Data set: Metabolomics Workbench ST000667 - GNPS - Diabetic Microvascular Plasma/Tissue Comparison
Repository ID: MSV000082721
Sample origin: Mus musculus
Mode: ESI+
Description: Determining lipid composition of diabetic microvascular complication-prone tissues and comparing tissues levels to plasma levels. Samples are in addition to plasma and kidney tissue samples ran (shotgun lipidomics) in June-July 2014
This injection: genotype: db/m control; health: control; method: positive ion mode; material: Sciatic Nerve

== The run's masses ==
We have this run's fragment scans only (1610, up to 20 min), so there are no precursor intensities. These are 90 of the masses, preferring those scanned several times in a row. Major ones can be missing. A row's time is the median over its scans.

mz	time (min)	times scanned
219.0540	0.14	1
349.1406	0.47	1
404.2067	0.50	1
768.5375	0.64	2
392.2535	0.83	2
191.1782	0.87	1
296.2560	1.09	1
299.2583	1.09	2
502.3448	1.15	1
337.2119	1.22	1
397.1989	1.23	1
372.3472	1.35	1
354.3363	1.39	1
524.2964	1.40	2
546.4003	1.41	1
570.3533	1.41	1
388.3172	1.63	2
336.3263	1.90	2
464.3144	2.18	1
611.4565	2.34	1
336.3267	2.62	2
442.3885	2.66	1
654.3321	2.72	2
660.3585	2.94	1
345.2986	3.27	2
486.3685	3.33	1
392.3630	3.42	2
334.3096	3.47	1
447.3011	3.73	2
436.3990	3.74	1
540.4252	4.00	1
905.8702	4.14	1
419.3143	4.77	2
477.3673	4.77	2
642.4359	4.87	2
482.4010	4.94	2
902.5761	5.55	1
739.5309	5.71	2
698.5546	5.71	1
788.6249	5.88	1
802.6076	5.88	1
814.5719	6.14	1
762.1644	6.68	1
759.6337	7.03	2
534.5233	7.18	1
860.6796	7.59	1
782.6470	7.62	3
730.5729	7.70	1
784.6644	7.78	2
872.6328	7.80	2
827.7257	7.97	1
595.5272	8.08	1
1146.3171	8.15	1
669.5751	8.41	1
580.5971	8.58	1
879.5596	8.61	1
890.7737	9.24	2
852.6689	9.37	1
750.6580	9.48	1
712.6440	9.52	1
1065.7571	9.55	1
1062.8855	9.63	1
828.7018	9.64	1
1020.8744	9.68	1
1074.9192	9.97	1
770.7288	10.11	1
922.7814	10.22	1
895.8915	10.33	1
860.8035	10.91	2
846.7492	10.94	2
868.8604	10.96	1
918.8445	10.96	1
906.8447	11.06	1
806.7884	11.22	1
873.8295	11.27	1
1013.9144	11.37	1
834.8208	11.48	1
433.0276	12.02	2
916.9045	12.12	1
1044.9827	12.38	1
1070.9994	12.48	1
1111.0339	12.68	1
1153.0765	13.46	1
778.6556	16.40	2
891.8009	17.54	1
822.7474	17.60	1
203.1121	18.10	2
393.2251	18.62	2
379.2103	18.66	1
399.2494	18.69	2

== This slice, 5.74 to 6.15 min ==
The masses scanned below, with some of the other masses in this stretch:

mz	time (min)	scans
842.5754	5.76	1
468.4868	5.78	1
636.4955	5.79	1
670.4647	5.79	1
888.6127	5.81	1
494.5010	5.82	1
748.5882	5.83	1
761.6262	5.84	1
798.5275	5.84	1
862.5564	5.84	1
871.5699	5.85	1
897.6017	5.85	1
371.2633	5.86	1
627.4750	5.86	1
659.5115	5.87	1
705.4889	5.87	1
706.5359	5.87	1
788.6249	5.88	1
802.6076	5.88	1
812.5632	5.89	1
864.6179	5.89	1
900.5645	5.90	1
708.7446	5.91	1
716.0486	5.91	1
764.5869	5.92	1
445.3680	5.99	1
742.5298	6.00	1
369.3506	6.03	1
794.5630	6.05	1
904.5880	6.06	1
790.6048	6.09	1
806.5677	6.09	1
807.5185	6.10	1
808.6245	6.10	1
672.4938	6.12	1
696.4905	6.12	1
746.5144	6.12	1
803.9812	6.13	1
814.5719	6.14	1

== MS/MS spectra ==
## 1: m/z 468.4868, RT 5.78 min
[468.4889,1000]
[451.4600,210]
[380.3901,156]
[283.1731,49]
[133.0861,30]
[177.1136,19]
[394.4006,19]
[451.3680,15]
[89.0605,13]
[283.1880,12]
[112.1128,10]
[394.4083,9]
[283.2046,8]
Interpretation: Ranked ion formulas (unconfirmed): C29H62N3O+, score 0.87. The first would be C29H61N3O as [M+H]+. If C29H62N3O+: assigned ions: 451.4600 C29H59N2O+, 394.4083 C26H52NO+, 380.3901 C25H50NO+, 112.1128 C7H14N+. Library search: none.

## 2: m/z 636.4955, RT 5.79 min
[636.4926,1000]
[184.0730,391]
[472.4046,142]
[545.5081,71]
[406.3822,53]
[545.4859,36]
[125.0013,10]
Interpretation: Ion C34H71NO7P+, likely [M+H]+ of C34H70NO7P; structure open.
Fragment ions:
  636.4926 C34H71NO7P+ precursor
  545.5081 C33H70O3P+ (CHNO4 lost)
  184.0730 C5H15NO4P+

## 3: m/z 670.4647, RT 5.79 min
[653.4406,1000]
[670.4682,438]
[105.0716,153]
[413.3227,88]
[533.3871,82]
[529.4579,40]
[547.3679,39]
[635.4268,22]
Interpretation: Tentatively CCCCCCCCCCCCCCCCCC(=O)OCC(O)C1OC(c2ccc(C)cc2)OC2COC(c3ccc(C)cc3)OC21 or a related isomer (C40H60O7, [M+NH4]+).
Fragment ions:
  670.4682 C40H64NO7+ precursor
  653.4406 C40H61O7+ (NH3 lost)
  533.3871 C32H53O6+
  529.4579 C35H61O3+

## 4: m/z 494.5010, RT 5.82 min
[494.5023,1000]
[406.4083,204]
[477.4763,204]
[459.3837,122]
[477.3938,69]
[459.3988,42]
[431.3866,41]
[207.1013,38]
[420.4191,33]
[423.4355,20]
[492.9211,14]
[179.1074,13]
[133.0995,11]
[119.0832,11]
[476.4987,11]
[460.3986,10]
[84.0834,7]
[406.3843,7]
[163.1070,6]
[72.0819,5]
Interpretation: Best ion formula, uncertain: C31H64N3O+.
Fragment ions:
  494.5023 C31H64N3O+ precursor
  477.4763 C31H61N2O+ (NH3 lost)
  476.4987 C31H62N3+ (H2O lost)
  423.4355 C27H55N2O+ (C4H9N lost)
  420.4191 C28H54NO+ (C3H10N2 lost)
  406.4083 C27H52NO+ (C4H12N2 lost)

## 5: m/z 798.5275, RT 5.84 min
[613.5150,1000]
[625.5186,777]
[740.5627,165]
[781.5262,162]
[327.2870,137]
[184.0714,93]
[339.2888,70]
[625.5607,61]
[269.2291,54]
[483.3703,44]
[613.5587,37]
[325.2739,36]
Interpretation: Level 3: PS 37:4 | C43H76NO10P | [M+H]+. Only the total of carbons and double bonds is known.
Fragment ions:
  625.5607 C42H73O3+
  483.3703 C28H51O6+
  339.2888 C21H39O3+
  269.2291 C20H29+

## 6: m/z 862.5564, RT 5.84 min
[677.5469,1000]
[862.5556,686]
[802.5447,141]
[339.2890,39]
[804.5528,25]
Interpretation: [M+H]+ of PS 42:7, C48H80NO10P (rule-based lipid annotation). Only the total of carbons and double bonds is known.

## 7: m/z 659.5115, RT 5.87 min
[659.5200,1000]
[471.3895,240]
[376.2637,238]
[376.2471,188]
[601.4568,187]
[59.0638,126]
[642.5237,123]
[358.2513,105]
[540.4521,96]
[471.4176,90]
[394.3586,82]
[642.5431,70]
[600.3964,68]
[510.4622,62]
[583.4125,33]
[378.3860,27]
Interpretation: Ranked ion formulas (unconfirmed): C36H72N2O6P+, score 0.09. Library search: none.

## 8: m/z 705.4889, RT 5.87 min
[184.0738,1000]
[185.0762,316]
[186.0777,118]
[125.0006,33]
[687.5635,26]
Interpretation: Probably SM 35:7;O2, C40H69N2O6P, as [M+H]+.
Fragment ions:
  184.0738 C5H15NO4P+

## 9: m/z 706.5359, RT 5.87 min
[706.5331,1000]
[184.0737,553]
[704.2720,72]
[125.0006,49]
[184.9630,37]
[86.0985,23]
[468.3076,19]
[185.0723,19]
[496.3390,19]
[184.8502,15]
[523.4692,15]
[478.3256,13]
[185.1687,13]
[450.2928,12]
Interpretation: [M+H]+ of PC 30:0, C38H76NO8P (rule-based lipid annotation). Sum composition; the individual chains are not resolved.
Fragment ions:
  706.5331 C38H77NO8P+ precursor
  184.0737 C5H15NO4P+
  125.0006 C2H6O4P+

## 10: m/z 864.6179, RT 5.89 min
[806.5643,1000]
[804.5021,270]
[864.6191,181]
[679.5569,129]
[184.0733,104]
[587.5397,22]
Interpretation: Tentatively the lipid Hex2Cer 34:1;O2 (C46H87NO13, [M+H]+). The selected precursor is its M+2 isotope peak.

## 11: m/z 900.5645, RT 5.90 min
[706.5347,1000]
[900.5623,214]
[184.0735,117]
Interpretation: Best ion formula, uncertain: C49H84NNaO10P+. Another ion of the same compound would help confirm this.

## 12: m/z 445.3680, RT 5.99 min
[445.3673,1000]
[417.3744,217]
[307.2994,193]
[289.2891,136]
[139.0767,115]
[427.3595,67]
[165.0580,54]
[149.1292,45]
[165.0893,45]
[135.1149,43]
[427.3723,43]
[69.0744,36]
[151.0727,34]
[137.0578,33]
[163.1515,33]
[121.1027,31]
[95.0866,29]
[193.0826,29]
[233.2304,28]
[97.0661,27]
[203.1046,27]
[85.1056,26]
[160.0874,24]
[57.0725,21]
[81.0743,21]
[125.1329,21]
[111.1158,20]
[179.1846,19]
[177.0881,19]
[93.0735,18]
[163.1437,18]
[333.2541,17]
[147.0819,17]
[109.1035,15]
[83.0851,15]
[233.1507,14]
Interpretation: Ion formula C29H49O3+; adduct and structure open.
Chance of each structure for C29H48O3 [M+H]+:
  CC(=CCC1=C(C)C(=O)C2(C)OC2(C)C1=O)CCCC(C)CCCC(C)CCCC(C)C, p=7%
  Cc1c(C)c2c(c(C=O)c1O)CCC(C)(CCCC(C)CCCC(C)CCCC(C)C)O2, p=4%
  none of these, p=89%
Fragment ions:
  445.3673 C29H49O3+ precursor
  427.3595 C29H47O2+ (H2O lost)
  417.3744 C28H49O2+ (CO lost)
  307.2994 C21H39O+
  289.2891 C21H37+
  147.0819 C10H11O+
  139.0767 C8H11O2+
  125.1329 C9H17+
  121.1027 C9H13+
  111.1158 C8H15+
  97.0661 C6H9O+
  95.0866 C7H11+
  83.0851 C6H11+

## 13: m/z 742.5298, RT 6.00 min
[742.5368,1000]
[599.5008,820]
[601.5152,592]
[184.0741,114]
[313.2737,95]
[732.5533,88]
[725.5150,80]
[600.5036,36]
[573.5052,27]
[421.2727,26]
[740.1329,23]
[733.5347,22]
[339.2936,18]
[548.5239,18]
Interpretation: Best ion formula, uncertain: C41H75NO8P+. The selected precursor is its M+2 isotope peak.

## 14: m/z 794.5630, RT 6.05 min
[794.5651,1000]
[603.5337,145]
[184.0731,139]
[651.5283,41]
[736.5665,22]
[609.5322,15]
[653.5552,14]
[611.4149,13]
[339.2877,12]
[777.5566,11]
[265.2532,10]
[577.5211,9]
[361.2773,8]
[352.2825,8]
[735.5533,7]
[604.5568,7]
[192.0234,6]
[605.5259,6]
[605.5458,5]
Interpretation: Precursor ion composition C45H81NO8P+; no structure assigned.
Fragment ions:
  794.5651 C45H81NO8P+ precursor
  736.5665 C43H79NO6P+ (C2H2O2 lost)
  653.5552 C43H73O4+
  603.5337 C39H71O4+
  577.5211 C37H69O4+
  352.2825 C21H38NO3+
  339.2877 C21H39O3+
  265.2532 C18H33O+
  184.0731 C5H15NO4P+

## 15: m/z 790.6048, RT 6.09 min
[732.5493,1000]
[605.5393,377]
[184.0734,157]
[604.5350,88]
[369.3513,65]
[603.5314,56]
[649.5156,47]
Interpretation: Best ion formula, uncertain: C47H85NO6P+. Another ion of the same compound would help confirm this.
Fragment ions:
  369.3513 C27H45+
  184.0734 C5H15NO4P+

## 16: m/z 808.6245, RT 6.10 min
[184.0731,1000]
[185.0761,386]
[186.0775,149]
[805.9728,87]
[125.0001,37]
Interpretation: Best ion formula, uncertain: C47H87NO7P+.
Fragment ions:
  184.0731 C5H15NO4P+

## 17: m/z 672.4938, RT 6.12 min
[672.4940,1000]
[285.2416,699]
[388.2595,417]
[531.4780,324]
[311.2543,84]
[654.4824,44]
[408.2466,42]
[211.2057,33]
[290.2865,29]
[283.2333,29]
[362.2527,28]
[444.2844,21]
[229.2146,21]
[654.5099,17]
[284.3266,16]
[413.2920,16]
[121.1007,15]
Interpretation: Tentatively the lipid PE O-32:3 (C37H70NO7P, [M+H]+).
Fragment ions:
  672.4940 C37H71NO7P+ precursor
  654.4824 C37H69NO6P+ (H2O lost)
  531.4780 C35H63O3+
  388.2595 C20H39NO4P+
  290.2865 C20H36N+
  285.2416 C17H33O3+
  211.2057 C14H27O+

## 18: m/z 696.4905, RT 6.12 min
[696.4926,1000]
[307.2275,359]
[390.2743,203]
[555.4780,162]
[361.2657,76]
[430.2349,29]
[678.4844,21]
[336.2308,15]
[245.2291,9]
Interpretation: Tentatively the lipid PE O-34:5 (C39H70NO7P, [M+H]+).
Fragment ions:
  696.4926 C39H71NO7P+ precursor
  678.4844 C39H69NO6P+ (H2O lost)
  555.4780 C37H63O3+
  430.2349 C21H37NO6P+
  390.2743 C20H41NO4P+
  307.2275 C19H31O3+

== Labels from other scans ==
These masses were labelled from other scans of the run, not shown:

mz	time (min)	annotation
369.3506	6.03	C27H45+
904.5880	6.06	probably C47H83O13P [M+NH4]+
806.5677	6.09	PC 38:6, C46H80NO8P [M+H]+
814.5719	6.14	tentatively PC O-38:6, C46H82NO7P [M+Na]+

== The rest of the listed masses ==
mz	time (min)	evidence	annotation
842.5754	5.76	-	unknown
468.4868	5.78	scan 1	unknown
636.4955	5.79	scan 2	probably C34H70NO7P [M+H]+
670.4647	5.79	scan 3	tentatively CCCCCCCCCCCCCCCCCC(=O)OCC(O)C1OC(c2ccc(C)cc2)OC2COC(c3ccc(C)cc3)OC21 or an isomer, C40H60O7 [M+NH4]+, usually a lab contaminant
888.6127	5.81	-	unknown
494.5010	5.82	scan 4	tentatively C31H64N3O+
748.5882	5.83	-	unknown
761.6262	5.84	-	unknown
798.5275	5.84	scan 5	PS 37:4, C43H76NO10P [M+H]+
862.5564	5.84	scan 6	PS 42:7, C48H80NO10P [M+H]+
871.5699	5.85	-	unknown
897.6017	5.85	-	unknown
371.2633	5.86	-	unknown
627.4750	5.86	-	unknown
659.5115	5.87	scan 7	unknown
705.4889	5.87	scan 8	likely SM 35:7;O2, C40H69N2O6P [M+H]+
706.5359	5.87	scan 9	PC 30:0, C38H76NO8P [M+H]+
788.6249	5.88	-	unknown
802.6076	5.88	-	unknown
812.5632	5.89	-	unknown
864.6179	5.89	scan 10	perhaps an isotope peak of C46H88NO13+
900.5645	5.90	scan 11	tentatively C49H84NNaO10P+
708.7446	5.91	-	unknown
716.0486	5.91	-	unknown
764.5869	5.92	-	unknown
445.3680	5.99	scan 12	C29H49O3+
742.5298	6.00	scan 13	perhaps an isotope peak of C41H75NO8P+
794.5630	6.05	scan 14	C45H81NO8P+
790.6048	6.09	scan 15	tentatively C47H85NO6P+
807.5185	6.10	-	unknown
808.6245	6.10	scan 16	tentatively C47H87NO7P+
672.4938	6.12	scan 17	tentatively PE O-32:3, C37H70NO7P [M+H]+
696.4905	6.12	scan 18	tentatively PE O-34:5, C39H70NO7P [M+H]+
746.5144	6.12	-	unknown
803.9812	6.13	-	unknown